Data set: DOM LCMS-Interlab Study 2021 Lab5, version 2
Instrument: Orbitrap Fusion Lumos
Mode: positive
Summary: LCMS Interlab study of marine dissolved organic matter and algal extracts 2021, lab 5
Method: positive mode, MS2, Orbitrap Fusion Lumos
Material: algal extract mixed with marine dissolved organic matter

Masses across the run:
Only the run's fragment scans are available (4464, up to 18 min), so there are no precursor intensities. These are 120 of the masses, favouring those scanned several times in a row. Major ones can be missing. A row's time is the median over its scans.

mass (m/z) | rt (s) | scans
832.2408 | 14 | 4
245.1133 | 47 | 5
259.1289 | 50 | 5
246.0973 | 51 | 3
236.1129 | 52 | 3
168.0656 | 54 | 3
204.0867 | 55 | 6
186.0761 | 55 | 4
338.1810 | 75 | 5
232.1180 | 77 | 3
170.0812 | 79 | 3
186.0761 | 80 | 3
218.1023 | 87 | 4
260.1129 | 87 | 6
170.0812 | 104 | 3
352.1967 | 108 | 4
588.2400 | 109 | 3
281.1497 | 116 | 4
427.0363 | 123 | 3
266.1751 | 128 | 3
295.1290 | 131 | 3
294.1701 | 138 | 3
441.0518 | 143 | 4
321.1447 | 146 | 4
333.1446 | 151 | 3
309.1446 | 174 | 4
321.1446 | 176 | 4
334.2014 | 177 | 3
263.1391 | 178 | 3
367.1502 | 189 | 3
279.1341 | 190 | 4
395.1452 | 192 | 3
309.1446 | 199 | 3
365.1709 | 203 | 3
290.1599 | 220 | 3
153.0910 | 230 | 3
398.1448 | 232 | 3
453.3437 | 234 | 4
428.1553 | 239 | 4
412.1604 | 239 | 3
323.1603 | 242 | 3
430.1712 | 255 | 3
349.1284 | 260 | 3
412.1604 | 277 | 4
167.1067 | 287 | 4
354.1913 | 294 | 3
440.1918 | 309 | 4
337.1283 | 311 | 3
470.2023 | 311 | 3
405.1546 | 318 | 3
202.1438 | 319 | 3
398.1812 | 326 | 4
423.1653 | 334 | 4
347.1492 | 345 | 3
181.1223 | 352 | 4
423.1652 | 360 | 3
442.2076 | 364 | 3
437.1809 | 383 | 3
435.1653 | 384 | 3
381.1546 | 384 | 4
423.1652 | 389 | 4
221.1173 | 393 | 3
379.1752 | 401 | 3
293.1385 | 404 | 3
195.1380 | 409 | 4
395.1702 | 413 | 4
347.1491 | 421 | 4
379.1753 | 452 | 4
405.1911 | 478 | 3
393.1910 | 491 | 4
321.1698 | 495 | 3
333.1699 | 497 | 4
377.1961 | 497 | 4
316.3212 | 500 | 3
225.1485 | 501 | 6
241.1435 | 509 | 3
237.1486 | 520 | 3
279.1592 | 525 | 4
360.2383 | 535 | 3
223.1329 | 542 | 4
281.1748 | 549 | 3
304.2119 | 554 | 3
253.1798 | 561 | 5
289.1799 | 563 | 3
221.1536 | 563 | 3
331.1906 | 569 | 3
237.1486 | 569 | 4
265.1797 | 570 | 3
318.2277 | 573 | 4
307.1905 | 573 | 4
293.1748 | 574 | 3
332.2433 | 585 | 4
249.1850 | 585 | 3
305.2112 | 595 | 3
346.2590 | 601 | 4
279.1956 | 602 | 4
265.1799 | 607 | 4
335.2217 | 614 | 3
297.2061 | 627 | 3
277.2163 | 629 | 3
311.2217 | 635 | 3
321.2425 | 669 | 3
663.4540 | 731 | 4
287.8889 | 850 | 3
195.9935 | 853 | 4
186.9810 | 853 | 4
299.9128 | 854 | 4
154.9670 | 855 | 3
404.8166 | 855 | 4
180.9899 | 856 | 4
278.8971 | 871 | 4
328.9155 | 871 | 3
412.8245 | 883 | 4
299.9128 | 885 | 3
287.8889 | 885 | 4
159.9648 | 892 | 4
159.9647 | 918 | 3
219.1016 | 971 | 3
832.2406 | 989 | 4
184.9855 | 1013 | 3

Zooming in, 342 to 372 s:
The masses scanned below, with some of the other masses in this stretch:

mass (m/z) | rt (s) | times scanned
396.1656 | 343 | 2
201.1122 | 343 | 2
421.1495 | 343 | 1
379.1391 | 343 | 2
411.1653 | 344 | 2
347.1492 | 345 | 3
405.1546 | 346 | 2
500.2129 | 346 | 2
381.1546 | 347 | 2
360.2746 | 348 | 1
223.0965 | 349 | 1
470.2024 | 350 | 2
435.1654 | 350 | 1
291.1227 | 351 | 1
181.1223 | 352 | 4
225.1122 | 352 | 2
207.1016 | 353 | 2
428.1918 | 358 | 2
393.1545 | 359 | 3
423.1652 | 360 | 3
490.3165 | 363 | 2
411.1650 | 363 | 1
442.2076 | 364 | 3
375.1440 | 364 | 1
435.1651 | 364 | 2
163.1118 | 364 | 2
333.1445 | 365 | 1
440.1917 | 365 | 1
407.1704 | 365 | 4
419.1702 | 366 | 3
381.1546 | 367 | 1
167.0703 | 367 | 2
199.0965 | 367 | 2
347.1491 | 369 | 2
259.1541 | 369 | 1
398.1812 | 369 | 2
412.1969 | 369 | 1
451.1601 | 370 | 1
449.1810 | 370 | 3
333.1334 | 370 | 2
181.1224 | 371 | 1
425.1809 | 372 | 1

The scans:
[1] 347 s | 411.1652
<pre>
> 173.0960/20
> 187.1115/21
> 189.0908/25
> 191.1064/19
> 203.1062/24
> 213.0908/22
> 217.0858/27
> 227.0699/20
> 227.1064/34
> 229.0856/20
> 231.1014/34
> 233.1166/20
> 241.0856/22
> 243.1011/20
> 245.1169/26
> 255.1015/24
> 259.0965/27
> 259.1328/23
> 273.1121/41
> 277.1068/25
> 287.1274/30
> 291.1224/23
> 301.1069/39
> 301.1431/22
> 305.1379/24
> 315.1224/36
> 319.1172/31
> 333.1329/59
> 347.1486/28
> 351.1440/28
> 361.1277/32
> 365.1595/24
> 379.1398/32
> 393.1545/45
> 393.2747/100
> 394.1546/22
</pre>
Ion C20H27O9+, likely [M+H]+ of C20H26O9; structure open.
Peaks: m/z 173.0960 C12H13O+; m/z 187.1115 C13H15O+; m/z 189.0908 C12H13O2+; m/z 191.1064 C12H15O2+; m/z 203.1062 C13H15O2+; m/z 213.0908 C14H13O2+; m/z 217.0858 C13H13O3+; m/z 227.1064 C15H15O2+; m/z 229.0856 C14H13O3+; m/z 231.1014 C14H15O3+; m/z 233.1166 C14H17O3+; m/z 243.1011 C15H15O3+; m/z 245.1169 C15H17O3+; m/z 259.0965 C15H15O4+; m/z 259.1328 C16H19O3+; m/z 273.1121 C16H17O4+; m/z 277.1068 C15H17O5+; m/z 287.1274 C17H19O4+; m/z 291.1224 C16H19O5+; m/z 301.1069 C17H17O5+; m/z 301.1431 C18H21O4+; m/z 305.1379 C17H21O5+; m/z 315.1224 C18H19O5+; m/z 319.1172 C17H19O6+ (loss of C3H8O3); m/z 333.1329 C18H21O6+ (loss of C2H6O3); m/z 347.1486 C19H23O6+ (loss of CH2O2 + H2O); m/z 351.1440 C18H23O7+ (loss of C2H4O2); m/z 361.1277 C19H21O7+; m/z 365.1595 C19H25O7+ (loss of CH2O2); m/z 393.1545 C20H25O8+ (loss of H2O)

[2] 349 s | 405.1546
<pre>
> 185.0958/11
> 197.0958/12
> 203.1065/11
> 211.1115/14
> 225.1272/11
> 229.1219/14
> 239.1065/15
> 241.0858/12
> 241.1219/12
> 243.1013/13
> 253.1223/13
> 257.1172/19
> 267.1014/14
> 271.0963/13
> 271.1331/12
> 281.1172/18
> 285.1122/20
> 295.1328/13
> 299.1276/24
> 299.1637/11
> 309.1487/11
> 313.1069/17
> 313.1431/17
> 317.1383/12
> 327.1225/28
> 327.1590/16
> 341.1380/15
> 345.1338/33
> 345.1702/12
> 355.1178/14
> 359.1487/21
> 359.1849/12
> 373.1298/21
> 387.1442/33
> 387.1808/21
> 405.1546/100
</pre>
Ion C21H25O8+, likely [M+H]+ of C21H24O8; structure open.
Peaks: m/z 185.0958 C13H13O+; m/z 197.0958 C14H13O+; m/z 203.1065 C13H15O2+; m/z 211.1115 C15H15O+; m/z 225.1272 C16H17O+; m/z 229.1219 C15H17O2+; m/z 239.1065 C16H15O2+; m/z 241.0858 C15H13O3+; m/z 241.1219 C16H17O2+; m/z 243.1013 C15H15O3+; m/z 253.1223 C17H17O2+; m/z 257.1172 C16H17O3+; m/z 267.1014 C17H15O3+; m/z 271.0963 C16H15O4+; m/z 271.1331 C17H19O3+; m/z 281.1172 C18H17O3+; m/z 285.1122 C17H17O4+; m/z 295.1328 C19H19O3+; m/z 299.1276 C18H19O4+; m/z 299.1637 C19H23O3+; m/z 309.1487 C20H21O3+ (loss of CH4O5); m/z 313.1069 C18H17O5+ (loss of C3H8O3); m/z 313.1431 C19H21O4+ (loss of C2H4O4); m/z 317.1383 C18H21O5+ (loss of C3H4O3); m/z 327.1225 C19H19O5+ (loss of C2H6O3); m/z 327.1590 C20H23O4+ (loss of CH2O4); m/z 341.1380 C20H21O5+ (loss of CH2O2 + H2O); m/z 355.1178 C20H19O6+; m/z 359.1487 C20H23O6+ (loss of CH2O2); m/z 387.1442 C21H23O7+ (loss of H2O); m/z 405.1546 C21H25O8+ (precursor)

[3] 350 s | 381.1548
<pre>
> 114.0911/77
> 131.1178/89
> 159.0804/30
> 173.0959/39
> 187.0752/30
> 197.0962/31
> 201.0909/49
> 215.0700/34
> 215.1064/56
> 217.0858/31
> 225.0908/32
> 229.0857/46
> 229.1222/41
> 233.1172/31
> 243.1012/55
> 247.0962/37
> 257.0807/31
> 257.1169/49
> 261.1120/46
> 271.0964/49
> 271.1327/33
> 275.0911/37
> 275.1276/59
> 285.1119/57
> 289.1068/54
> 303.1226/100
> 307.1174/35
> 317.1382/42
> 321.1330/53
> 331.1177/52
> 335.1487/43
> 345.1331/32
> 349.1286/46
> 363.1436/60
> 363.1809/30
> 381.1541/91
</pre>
Ion C19H25O8+, likely [M+H]+ of C19H24O8; structure open.
Peaks: m/z 159.0804 C11H11O+; m/z 173.0959 C12H13O+; m/z 187.0752 C12H11O2+; m/z 197.0962 C14H13O+; m/z 201.0909 C13H13O2+; m/z 215.0700 C13H11O3+; m/z 215.1064 C14H15O2+; m/z 217.0858 C13H13O3+; m/z 229.0857 C14H13O3+; m/z 229.1222 C15H17O2+; m/z 233.1172 C14H17O3+; m/z 243.1012 C15H15O3+; m/z 247.0962 C14H15O4+; m/z 257.1169 C16H17O3+; m/z 261.1120 C15H17O4+; m/z 271.0964 C16H15O4+; m/z 271.1327 C17H19O3+; m/z 275.0911 C15H15O5+; m/z 275.1276 C16H19O4+; m/z 285.1119 C17H17O4+; m/z 289.1068 C16H17O5+ (loss of C3H8O3); m/z 303.1226 C17H19O5+ (loss of C2H6O3); m/z 307.1174 C16H19O6+ (loss of C3H6O2); m/z 317.1382 C18H21O5+ (loss of CH2O2 + H2O); m/z 321.1330 C17H21O6+ (loss of C2H4O2); m/z 331.1177 C18H19O6+; m/z 335.1487 C18H23O6+ (loss of CH2O2); m/z 345.1331 C19H21O6+ (loss of 2 H2O); m/z 349.1286 C18H21O7+ (loss of CH4O); m/z 363.1436 C19H23O7+ (loss of H2O); m/z 381.1541 C19H25O8+ (precursor)

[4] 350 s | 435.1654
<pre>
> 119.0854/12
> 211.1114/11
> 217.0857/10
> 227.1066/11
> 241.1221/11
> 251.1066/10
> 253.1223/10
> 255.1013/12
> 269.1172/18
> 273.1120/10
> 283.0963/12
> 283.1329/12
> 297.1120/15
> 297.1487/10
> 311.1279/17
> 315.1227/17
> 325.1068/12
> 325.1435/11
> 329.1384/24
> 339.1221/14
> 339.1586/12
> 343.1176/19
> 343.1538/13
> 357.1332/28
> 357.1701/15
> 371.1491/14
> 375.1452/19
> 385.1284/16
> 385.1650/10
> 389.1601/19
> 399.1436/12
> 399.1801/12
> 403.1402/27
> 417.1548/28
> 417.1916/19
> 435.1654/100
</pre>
Ion C22H27O9+, likely [M+H]+ of C22H26O9; structure open.
Peaks: m/z 119.0854 C9H11+; m/z 211.1114 C15H15O+; m/z 217.0857 C13H13O3+; m/z 227.1066 C15H15O2+; m/z 241.1221 C16H17O2+; m/z 251.1066 C17H15O2+; m/z 253.1223 C17H17O2+; m/z 255.1013 C16H15O3+; m/z 269.1172 C17H17O3+; m/z 273.1120 C16H17O4+; m/z 283.0963 C17H15O4+; m/z 283.1329 C18H19O3+; m/z 297.1120 C18H17O4+; m/z 297.1487 C19H21O3+; m/z 311.1279 C19H19O4+; m/z 315.1227 C18H19O5+; m/z 325.1068 C19H17O5+; m/z 325.1435 C20H21O4+; m/z 329.1384 C19H21O5+; m/z 339.1221 C20H19O5+; m/z 339.1586 C21H23O4+ (loss of CH4O5); m/z 343.1176 C19H19O6+ (loss of C3H8O3); m/z 343.1538 C20H23O5+ (loss of C2H4O4); m/z 357.1332 C20H21O6+ (loss of C2H6O3); m/z 357.1701 C21H25O5+ (loss of CH2O4); m/z 371.1491 C21H23O6+ (loss of CH2O2 + H2O); m/z 385.1284 C21H21O7+; m/z 399.1436 C22H23O7+ (loss of 2 H2O); m/z 417.1548 C22H25O8+ (loss of H2O); m/z 435.1654 C22H27O9+ (precursor)

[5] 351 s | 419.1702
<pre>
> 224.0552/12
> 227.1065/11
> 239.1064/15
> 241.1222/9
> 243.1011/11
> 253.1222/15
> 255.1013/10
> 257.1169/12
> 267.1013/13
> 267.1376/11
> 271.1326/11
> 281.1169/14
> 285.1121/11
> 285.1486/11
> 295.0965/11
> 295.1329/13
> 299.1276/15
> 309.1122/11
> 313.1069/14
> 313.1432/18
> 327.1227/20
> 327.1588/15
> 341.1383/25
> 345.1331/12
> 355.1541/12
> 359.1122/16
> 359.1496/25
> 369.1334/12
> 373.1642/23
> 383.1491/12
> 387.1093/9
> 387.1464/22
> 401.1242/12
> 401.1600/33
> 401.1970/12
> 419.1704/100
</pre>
Ion C22H27O8+, likely [M+H]+ of C22H26O8; structure open.
Peaks: m/z 227.1065 C15H15O2+; m/z 239.1064 C16H15O2+; m/z 241.1222 C16H17O2+; m/z 243.1011 C15H15O3+; m/z 253.1222 C17H17O2+; m/z 255.1013 C16H15O3+; m/z 257.1169 C16H17O3+; m/z 267.1013 C17H15O3+; m/z 267.1376 C18H19O2+; m/z 271.1326 C17H19O3+; m/z 281.1169 C18H17O3+; m/z 285.1121 C17H17O4+; m/z 285.1486 C18H21O3+; m/z 295.1329 C19H19O3+; m/z 299.1276 C18H19O4+; m/z 309.1122 C19H17O4+; m/z 313.1069 C18H17O5+; m/z 313.1432 C19H21O4+; m/z 327.1227 C19H19O5+ (loss of C3H8O3); m/z 327.1588 C20H23O4+ (loss of C2H4O4); m/z 341.1383 C20H21O5+ (loss of C2H6O3); m/z 345.1331 C19H21O6+ (loss of C3H6O2); m/z 355.1541 C21H23O5+ (loss of CH2O2 + H2O); m/z 359.1122 C19H19O7+ (loss of C3H8O); m/z 369.1334 C21H21O6+; m/z 373.1642 C21H25O6+ (loss of CH2O2); m/z 383.1491 C22H23O6+ (loss of 2 H2O); m/z 401.1600 C22H25O7+ (loss of H2O); m/z 419.1704 C22H27O8+ (precursor)

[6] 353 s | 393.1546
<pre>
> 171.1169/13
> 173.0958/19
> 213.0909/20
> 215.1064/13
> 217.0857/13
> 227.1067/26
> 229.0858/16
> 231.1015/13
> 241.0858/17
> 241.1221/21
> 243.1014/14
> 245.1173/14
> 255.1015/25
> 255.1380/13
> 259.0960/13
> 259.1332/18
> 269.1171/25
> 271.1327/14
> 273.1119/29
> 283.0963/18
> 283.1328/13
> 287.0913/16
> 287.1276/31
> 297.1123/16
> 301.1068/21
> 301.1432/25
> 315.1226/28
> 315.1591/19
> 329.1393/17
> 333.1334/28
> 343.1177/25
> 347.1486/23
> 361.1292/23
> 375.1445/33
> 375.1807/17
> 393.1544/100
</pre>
Composition C20H25O8+; not identified further.
Peaks: m/z 171.1169 C13H15+; m/z 173.0958 C12H13O+; m/z 213.0909 C14H13O2+; m/z 215.1064 C14H15O2+; m/z 217.0857 C13H13O3+; m/z 227.1067 C15H15O2+; m/z 229.0858 C14H13O3+; m/z 231.1015 C14H15O3+; m/z 241.0858 C15H13O3+; m/z 241.1221 C16H17O2+; m/z 243.1014 C15H15O3+; m/z 245.1173 C15H17O3+; m/z 255.1015 C16H15O3+; m/z 255.1380 C17H19O2+; m/z 259.0960 C15H15O4+; m/z 259.1332 C16H19O3+; m/z 269.1171 C17H17O3+; m/z 271.1327 C17H19O3+; m/z 273.1119 C16H17O4+; m/z 283.0963 C17H15O4+; m/z 283.1328 C18H19O3+; m/z 287.0913 C16H15O5+; m/z 287.1276 C17H19O4+; m/z 297.1123 C18H17O4+; m/z 301.1068 C17H17O5+ (loss of C3H8O3); m/z 301.1432 C18H21O4+ (loss of C2H4O4); m/z 315.1226 C18H19O5+ (loss of C2H6O3); m/z 315.1591 C19H23O4+ (loss of CH2O4); m/z 333.1334 C18H21O6+ (loss of C2H4O2); m/z 343.1177 C19H19O6+; m/z 347.1486 C19H23O6+ (loss of CH2O2); m/z 393.1544 C20H25O8+ (precursor)

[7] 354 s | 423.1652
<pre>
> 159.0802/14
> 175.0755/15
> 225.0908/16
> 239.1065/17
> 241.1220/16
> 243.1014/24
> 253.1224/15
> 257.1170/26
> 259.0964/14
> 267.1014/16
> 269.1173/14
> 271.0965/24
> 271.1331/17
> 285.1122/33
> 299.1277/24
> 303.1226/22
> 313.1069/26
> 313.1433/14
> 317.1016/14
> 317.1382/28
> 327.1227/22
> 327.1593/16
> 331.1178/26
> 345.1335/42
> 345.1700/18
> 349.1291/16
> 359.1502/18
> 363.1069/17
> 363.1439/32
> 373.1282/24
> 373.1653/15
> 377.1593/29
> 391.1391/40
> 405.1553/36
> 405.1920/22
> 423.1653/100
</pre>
Ion C21H27O9+, likely [M+H]+ of C21H26O9; structure open.
Peaks: m/z 159.0802 C11H11O+; m/z 175.0755 C11H11O2+; m/z 225.0908 C15H13O2+; m/z 239.1065 C16H15O2+; m/z 241.1220 C16H17O2+; m/z 243.1014 C15H15O3+; m/z 253.1224 C17H17O2+; m/z 257.1170 C16H17O3+; m/z 259.0964 C15H15O4+; m/z 269.1173 C17H17O3+; m/z 271.0965 C16H15O4+; m/z 271.1331 C17H19O3+; m/z 285.1122 C17H17O4+; m/z 299.1277 C18H19O4+; m/z 303.1226 C17H19O5+; m/z 313.1069 C18H17O5+; m/z 313.1433 C19H21O4+; m/z 317.1016 C17H17O6+; m/z 317.1382 C18H21O5+; m/z 327.1227 C19H19O5+; m/z 327.1593 C20H23O4+ (loss of CH4O5); m/z 331.1178 C18H19O6+ (loss of C3H8O3); m/z 345.1335 C19H21O6+ (loss of C2H6O3); m/z 345.1700 C20H25O5+ (loss of CH2O4); m/z 363.1069 C18H19O8+ (loss of C3H8O); m/z 363.1439 C19H23O7+ (loss of C2H4O2); m/z 373.1282 C20H21O7+; m/z 377.1593 C20H25O7+ (loss of CH2O2); m/z 391.1391 C20H23O8+ (loss of CH4O); m/z 423.1653 C21H27O9+ (precursor)

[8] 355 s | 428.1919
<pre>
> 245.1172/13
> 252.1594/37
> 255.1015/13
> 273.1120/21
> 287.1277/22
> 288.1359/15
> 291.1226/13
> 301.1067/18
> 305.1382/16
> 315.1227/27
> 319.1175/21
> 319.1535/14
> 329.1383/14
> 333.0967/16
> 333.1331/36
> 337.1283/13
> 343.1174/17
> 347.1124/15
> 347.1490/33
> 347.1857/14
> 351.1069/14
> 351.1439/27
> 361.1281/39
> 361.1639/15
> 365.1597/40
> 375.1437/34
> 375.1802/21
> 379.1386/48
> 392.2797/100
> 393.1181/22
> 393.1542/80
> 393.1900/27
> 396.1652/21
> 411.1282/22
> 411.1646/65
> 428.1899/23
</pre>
Composition C20H30NO9+; not identified further.
Peaks: m/z 245.1172 C15H17O3+; m/z 252.1594 C14H22NO3+; m/z 287.1277 C17H19O4+; m/z 288.1359 C17H20O4+•; m/z 291.1226 C16H19O5+; m/z 301.1067 C17H17O5+; m/z 305.1382 C17H21O5+; m/z 315.1227 C18H19O5+; m/z 319.1175 C17H19O6+; m/z 319.1535 C18H23O5+; m/z 329.1383 C19H21O5+; m/z 333.0967 C17H17O7+; m/z 333.1331 C18H21O6+; m/z 337.1283 C17H21O7+ (loss of C3H9NO2); m/z 343.1174 C19H19O6+; m/z 347.1124 C18H19O7+; m/z 347.1490 C19H23O6+; m/z 351.1069 C17H19O8+; m/z 351.1439 C18H23O7+ (loss of C2H7NO2); m/z 361.1281 C19H21O7+; m/z 365.1597 C19H25O7+ (loss of CH5NO2); m/z 375.1437 C20H23O7+ (loss of 2 H2O + NH3); m/z 379.1386 C19H23O8+; m/z 393.1542 C20H25O8+ (loss of H2O + NH3); m/z 396.1652 C19H26NO8+ (loss of CH4O); m/z 411.1646 C20H27O9+ (loss of NH3); m/z 428.1899 C20H30NO9+ (precursor)

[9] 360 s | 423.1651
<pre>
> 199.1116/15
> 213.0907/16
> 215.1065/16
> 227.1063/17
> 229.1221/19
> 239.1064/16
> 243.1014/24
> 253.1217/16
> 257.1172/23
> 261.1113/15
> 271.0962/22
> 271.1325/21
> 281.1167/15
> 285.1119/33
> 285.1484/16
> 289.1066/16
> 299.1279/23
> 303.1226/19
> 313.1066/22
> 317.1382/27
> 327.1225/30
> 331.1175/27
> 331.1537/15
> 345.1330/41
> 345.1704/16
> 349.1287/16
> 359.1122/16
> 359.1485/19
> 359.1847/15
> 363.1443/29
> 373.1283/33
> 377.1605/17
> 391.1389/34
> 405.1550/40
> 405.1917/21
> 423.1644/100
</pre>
Ion C21H27O9+, likely [M+H]+ of C21H26O9; structure open.
Peaks: m/z 199.1116 C14H15O+; m/z 213.0907 C14H13O2+; m/z 215.1065 C14H15O2+; m/z 227.1063 C15H15O2+; m/z 229.1221 C15H17O2+; m/z 239.1064 C16H15O2+; m/z 243.1014 C15H15O3+; m/z 253.1217 C17H17O2+; m/z 257.1172 C16H17O3+; m/z 261.1113 C15H17O4+; m/z 271.0962 C16H15O4+; m/z 271.1325 C17H19O3+; m/z 281.1167 C18H17O3+; m/z 285.1119 C17H17O4+; m/z 285.1484 C18H21O3+; m/z 289.1066 C16H17O5+; m/z 299.1279 C18H19O4+; m/z 303.1226 C17H19O5+; m/z 313.1066 C18H17O5+; m/z 317.1382 C18H21O5+; m/z 327.1225 C19H19O5+; m/z 331.1175 C18H19O6+ (loss of C3H8O3); m/z 331.1537 C19H23O5+ (loss of C2H4O4); m/z 345.1330 C19H21O6+ (loss of C2H6O3); m/z 359.1122 C19H19O7+; m/z 359.1485 C20H23O6+ (loss of CH2O2 + H2O); m/z 363.1443 C19H23O7+ (loss of C2H4O2); m/z 373.1283 C20H21O7+; m/z 391.1389 C20H23O8+ (loss of CH4O); m/z 423.1644 C21H27O9+ (precursor)

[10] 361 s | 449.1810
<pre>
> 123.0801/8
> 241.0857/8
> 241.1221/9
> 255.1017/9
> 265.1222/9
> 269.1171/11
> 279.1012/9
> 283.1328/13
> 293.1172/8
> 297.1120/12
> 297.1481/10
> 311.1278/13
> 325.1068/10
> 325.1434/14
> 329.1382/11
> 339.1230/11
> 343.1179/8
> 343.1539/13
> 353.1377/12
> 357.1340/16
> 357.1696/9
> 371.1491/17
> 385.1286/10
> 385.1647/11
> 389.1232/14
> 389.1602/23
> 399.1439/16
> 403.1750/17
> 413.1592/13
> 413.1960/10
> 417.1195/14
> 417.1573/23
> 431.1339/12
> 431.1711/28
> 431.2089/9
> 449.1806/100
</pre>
Composition C23H29O9+; not identified further.
Peaks: m/z 123.0801 C8H11O+; m/z 241.0857 C15H13O3+; m/z 241.1221 C16H17O2+; m/z 255.1017 C16H15O3+; m/z 265.1222 C18H17O2+; m/z 269.1171 C17H17O3+; m/z 283.1328 C18H19O3+; m/z 297.1120 C18H17O4+; m/z 297.1481 C19H21O3+; m/z 311.1278 C19H19O4+; m/z 325.1434 C20H21O4+; m/z 329.1382 C19H21O5+; m/z 339.1230 C20H19O5+; m/z 343.1179 C19H19O6+; m/z 343.1539 C20H23O5+; m/z 353.1377 C21H21O5+; m/z 357.1696 C21H25O5+ (loss of C2H4O4); m/z 371.1491 C21H23O6+ (loss of C2H6O3); m/z 385.1286 C21H21O7+; m/z 385.1647 C22H25O6+ (loss of CH2O2 + H2O); m/z 389.1232 C20H21O8+ (loss of C3H8O); m/z 399.1439 C22H23O7+; m/z 403.1750 C22H27O7+ (loss of CH2O2); m/z 413.1592 C23H25O7+ (loss of 2 H2O); m/z 449.1806 C23H29O9+ (precursor)

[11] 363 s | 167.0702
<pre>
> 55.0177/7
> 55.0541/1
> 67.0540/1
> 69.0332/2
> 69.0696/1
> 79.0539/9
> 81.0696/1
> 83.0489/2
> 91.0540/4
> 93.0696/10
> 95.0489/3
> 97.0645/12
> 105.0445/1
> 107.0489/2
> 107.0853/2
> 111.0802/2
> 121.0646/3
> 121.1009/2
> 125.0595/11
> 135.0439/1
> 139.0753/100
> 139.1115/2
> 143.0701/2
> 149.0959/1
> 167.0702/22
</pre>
Composition C9H11O3+; not identified further. A better scan would help confirm this.
Peaks: m/z 55.0177 C3H3O+; m/z 79.0539 C6H7+ (loss of C3H4O3); m/z 91.0540 C7H7+ (loss of C2H4O3); m/z 93.0696 C7H9+ (loss of C2H2O3); m/z 97.0645 C6H9O+ (loss of C3H2O2); m/z 125.0595 C7H9O2+ (loss of C2H2O); m/z 139.0753 C8H11O2+ (loss of CO); m/z 167.0702 C9H11O3+ (precursor)

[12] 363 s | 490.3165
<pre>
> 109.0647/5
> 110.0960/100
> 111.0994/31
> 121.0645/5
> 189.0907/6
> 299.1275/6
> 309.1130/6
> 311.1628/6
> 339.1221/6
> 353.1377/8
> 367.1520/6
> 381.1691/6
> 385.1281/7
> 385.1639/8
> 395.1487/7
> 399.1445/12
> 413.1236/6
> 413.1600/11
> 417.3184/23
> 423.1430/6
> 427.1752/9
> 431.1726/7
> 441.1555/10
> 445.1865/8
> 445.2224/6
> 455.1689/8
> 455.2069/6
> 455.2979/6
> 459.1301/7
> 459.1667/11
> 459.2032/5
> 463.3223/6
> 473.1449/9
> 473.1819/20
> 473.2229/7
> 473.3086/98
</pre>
Composition C28H44NO6+; not identified further. A better scan would help confirm this. Much of the strong signal is not assigned to this ion.

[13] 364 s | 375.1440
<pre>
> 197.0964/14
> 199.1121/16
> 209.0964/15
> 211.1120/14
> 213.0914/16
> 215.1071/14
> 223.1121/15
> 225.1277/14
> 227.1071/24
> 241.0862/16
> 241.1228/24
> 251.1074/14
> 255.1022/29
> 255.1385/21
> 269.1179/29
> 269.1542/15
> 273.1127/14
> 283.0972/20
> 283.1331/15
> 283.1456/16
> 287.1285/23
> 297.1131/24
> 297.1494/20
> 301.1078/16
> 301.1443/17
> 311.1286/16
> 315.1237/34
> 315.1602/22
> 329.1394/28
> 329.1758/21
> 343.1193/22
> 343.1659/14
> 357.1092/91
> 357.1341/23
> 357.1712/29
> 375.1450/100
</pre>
Composition C20H23O7+; not identified further.

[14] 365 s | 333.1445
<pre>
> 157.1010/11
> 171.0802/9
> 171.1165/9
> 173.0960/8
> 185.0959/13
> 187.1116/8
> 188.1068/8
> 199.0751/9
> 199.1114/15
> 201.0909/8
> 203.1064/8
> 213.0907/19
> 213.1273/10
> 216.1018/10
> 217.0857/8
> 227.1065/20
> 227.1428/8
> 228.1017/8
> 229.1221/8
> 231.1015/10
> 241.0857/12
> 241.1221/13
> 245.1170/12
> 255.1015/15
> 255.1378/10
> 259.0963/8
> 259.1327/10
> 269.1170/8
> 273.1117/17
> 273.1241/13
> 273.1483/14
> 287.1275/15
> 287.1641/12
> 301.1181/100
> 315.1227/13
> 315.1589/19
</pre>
Tentative composition C17H21N2O5+. This spectrum alone may not be enough to confirm it.
Peaks: m/z 157.1010 C12H13+; m/z 171.0802 C12H11O+; m/z 171.1165 C13H15+; m/z 173.0960 C12H13O+; m/z 185.0959 C13H13O+; m/z 187.1116 C13H15O+; m/z 188.1068 C12H14NO+; m/z 199.0751 C13H11O2+; m/z 199.1114 C14H15O+; m/z 201.0909 C13H13O2+; m/z 203.1064 C13H15O2+; m/z 213.0907 C14H13O2+; m/z 213.1273 C15H17O+; m/z 216.1018 C13H14NO2+; m/z 217.0857 C13H13O3+; m/z 227.1065 C15H15O2+; m/z 227.1428 C16H19O+; m/z 228.1017 C14H14NO2+; m/z 229.1221 C15H17O2+; m/z 231.1015 C14H15O3+; m/z 241.0857 C15H13O3+ (loss of C2H8N2O2); m/z 241.1221 C16H17O2+ (loss of CH4N2O3); m/z 245.1170 C15H17O3+ (loss of C2H4N2O2); m/z 255.1015 C16H15O3+ (loss of CH6N2O2); m/z 259.0963 C15H15O4+ (loss of C2H6N2O); m/z 259.1327 C16H19O3+ (loss of CH2N2O2); m/z 273.1117 C16H17O4+ (loss of CH4N2O); m/z 301.1181 C16H17N2O4+ (loss of CH4O)

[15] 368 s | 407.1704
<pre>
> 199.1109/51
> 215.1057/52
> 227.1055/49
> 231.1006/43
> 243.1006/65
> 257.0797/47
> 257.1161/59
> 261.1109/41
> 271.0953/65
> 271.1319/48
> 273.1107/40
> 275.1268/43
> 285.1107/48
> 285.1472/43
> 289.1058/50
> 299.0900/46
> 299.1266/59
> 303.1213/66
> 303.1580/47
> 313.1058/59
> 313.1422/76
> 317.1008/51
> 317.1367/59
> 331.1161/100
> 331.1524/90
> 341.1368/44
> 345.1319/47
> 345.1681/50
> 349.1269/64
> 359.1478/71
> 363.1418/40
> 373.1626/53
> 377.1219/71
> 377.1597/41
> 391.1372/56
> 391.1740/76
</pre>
Tentative composition C21H27O8+.
Peaks: m/z 199.1109 C14H15O+; m/z 215.1057 C14H15O2+; m/z 227.1055 C15H15O2+; m/z 231.1006 C14H15O3+; m/z 243.1006 C15H15O3+; m/z 257.0797 C15H13O4+; m/z 257.1161 C16H17O3+; m/z 261.1109 C15H17O4+; m/z 271.0953 C16H15O4+; m/z 271.1319 C17H19O3+; m/z 275.1268 C16H19O4+; m/z 285.1472 C18H21O3+; m/z 289.1058 C16H17O5+; m/z 299.1266 C18H19O4+; m/z 303.1213 C17H19O5+; m/z 303.1580 C18H23O4+; m/z 313.1058 C18H17O5+; m/z 313.1422 C19H21O4+ (loss of C2H6O4); m/z 317.1008 C17H17O6+ (loss of C4H10O2); m/z 345.1319 C19H21O6+ (loss of C2H6O2); m/z 349.1269 C18H21O7+ (loss of C3H6O); m/z 359.1478 C20H23O6+ (loss of CH4O2); m/z 377.1219 C19H21O8+ (loss of C2H6); m/z 377.1597 C20H25O7+ (loss of CH2O); m/z 391.1372 C20H23O8+ (loss of CH4)

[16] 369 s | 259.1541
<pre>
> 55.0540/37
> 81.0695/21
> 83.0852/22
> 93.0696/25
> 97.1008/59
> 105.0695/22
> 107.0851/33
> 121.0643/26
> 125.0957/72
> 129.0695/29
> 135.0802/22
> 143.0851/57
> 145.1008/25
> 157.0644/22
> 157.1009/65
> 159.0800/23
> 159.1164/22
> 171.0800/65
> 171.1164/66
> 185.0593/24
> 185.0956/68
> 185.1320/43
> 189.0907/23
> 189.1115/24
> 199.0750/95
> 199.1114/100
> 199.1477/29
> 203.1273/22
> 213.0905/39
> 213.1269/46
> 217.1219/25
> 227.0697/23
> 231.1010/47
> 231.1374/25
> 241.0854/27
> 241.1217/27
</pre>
Ion C13H23O5+, likely [M+H]+ of C13H22O5; structure open. A better scan would help confirm this.
Chance of each structure for C13H22O5 [M+H]+: 0.04 COC(=O)CCCCCCCC(=O)OCC1CO1 (in silico); 0.04 9-[(3-methyloxiran-2-yl)methoxy]-9-oxononanoic acid, CC1OC1COC(=O)CCCCCCCC(=O)O; 0.03 10-(oxiran-2-ylmethoxy)-10-oxodecanoic acid, O=C(O)CCCCCCCCC(=O)OCC1CO1; 0.89 other
Peaks: m/z 55.0540 C4H7+; m/z 81.0695 C6H9+; m/z 83.0852 C6H11+; m/z 93.0696 C7H9+; m/z 97.1008 C7H13+; m/z 105.0695 C8H9+; m/z 107.0851 C8H11+; m/z 121.0643 C8H9O+; m/z 125.0957 C8H13O+; m/z 129.0695 C10H9+; m/z 135.0802 C9H11O+; m/z 143.0851 C11H11+; m/z 145.1008 C11H13+; m/z 157.0644 C11H9O+; m/z 157.1009 C12H13+; m/z 159.0800 C11H11O+; m/z 159.1164 C12H15+; m/z 171.0800 C12H11O+; m/z 189.0907 C12H13O2+; m/z 189.1115 C9H17O4+ (loss of C4H6O); m/z 203.1273 C10H19O4+ (loss of C3H4O)

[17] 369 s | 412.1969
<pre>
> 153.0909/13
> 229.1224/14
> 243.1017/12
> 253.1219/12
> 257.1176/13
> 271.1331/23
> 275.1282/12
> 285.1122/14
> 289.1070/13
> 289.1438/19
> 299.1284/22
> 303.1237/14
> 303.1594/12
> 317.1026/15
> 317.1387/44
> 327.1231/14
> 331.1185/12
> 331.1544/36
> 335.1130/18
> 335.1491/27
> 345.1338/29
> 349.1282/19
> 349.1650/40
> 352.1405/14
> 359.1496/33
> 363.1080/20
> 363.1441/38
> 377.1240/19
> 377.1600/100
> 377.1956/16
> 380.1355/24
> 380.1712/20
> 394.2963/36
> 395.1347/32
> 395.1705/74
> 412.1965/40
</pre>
Ion C20H30NO8+, likely [M+NH4]+ of C20H26O8; structure open.

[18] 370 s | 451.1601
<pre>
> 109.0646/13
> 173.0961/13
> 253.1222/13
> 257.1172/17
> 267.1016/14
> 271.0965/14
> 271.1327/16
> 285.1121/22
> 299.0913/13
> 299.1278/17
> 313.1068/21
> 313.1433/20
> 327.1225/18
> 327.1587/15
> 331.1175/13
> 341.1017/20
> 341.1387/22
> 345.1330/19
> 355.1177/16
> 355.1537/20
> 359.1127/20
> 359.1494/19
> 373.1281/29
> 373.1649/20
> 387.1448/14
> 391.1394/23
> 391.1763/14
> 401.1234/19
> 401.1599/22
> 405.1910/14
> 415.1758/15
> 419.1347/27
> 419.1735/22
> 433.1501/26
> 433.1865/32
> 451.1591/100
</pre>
Ion C22H27O10+, likely [M+H]+ of C22H26O10; structure open.
Peaks: m/z 109.0646 C7H9O+; m/z 173.0961 C12H13O+; m/z 253.1222 C17H17O2+; m/z 257.1172 C16H17O3+; m/z 267.1016 C17H15O3+; m/z 271.0965 C16H15O4+; m/z 271.1327 C17H19O3+; m/z 285.1121 C17H17O4+; m/z 299.0913 C17H15O5+; m/z 299.1278 C18H19O4+; m/z 313.1068 C18H17O5+; m/z 313.1433 C19H21O4+; m/z 327.1225 C19H19O5+; m/z 327.1587 C20H23O4+; m/z 331.1175 C18H19O6+; m/z 341.1017 C19H17O6+; m/z 341.1387 C20H21O5+; m/z 345.1330 C19H21O6+; m/z 355.1177 C20H19O6+; m/z 355.1537 C21H23O5+ (loss of CH4O5); m/z 359.1127 C19H19O7+ (loss of C3H8O3); m/z 359.1494 C20H23O6+ (loss of C2H4O4); m/z 373.1281 C20H21O7+ (loss of C2H6O3); m/z 373.1649 C21H25O6+ (loss of CH2O4); m/z 401.1234 C21H21O8+; m/z 451.1591 C22H27O10+ (precursor)

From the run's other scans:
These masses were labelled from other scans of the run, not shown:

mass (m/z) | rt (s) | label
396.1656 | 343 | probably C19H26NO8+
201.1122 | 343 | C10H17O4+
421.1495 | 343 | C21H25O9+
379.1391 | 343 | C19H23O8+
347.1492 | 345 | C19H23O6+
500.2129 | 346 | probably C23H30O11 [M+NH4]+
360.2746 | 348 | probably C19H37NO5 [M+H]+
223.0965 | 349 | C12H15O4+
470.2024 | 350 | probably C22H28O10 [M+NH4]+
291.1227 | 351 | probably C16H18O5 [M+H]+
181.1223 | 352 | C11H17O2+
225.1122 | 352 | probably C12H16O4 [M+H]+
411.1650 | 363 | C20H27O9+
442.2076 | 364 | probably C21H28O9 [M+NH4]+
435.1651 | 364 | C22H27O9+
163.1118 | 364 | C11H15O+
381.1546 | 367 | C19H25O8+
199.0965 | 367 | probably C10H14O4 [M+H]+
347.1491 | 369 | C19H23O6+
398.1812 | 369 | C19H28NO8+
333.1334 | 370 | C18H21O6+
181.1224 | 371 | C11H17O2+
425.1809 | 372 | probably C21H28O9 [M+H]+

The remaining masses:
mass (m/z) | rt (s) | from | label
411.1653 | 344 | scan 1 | probably C20H26O9 [M+H]+
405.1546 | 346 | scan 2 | probably C21H24O8 [M+H]+
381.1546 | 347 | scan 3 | probably C19H24O8 [M+H]+
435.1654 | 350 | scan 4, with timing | probably [M+H-H2O]+ of the molecule that gives 470.2024 (C22H28O10)
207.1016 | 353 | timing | probably [M+H-H2O]+ of the molecule that gives 225.1122 (C12H16O4)
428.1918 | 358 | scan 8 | C20H30NO9+
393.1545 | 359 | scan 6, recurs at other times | C20H25O8+ (perhaps background, or a peak's tail)
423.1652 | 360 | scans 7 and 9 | probably C21H26O9 [M+H]+
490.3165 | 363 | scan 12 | probably C28H44NO6+ (the spectrum may be mixed)
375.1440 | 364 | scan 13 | probably C20H23O7+
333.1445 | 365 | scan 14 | tentatively C17H21N2O5+
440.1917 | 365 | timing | probably [M+NH4]+ of the molecule that gives 423.1652 (C21H26O9)
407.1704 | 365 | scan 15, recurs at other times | tentatively C21H27O8+ (perhaps background, or a peak's tail)
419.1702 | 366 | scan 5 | probably C22H26O8 [M+H]+
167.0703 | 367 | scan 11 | probably C9H11O3+
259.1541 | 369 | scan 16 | probably C13H22O5 [M+H]+
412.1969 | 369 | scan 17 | probably C20H26O8 [M+NH4]+
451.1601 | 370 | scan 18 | probably C22H26O10 [M+H]+
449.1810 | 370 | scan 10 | C23H29O9+

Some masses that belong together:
- At 350 s, 2 masses probably come from one molecule, C22H28O10: 470.2024 [M+NH4]+ and 435.1654 [M+H-H2O]+.
- At 352 s, 2 masses probably come from one molecule, C12H16O4: 225.1122 [M+H]+ and 207.1016 [M+H-H2O]+.
- At 360 s, 2 masses probably come from one molecule, C21H26O9: 423.1652 [M+H]+ and 440.1917 [M+NH4]+.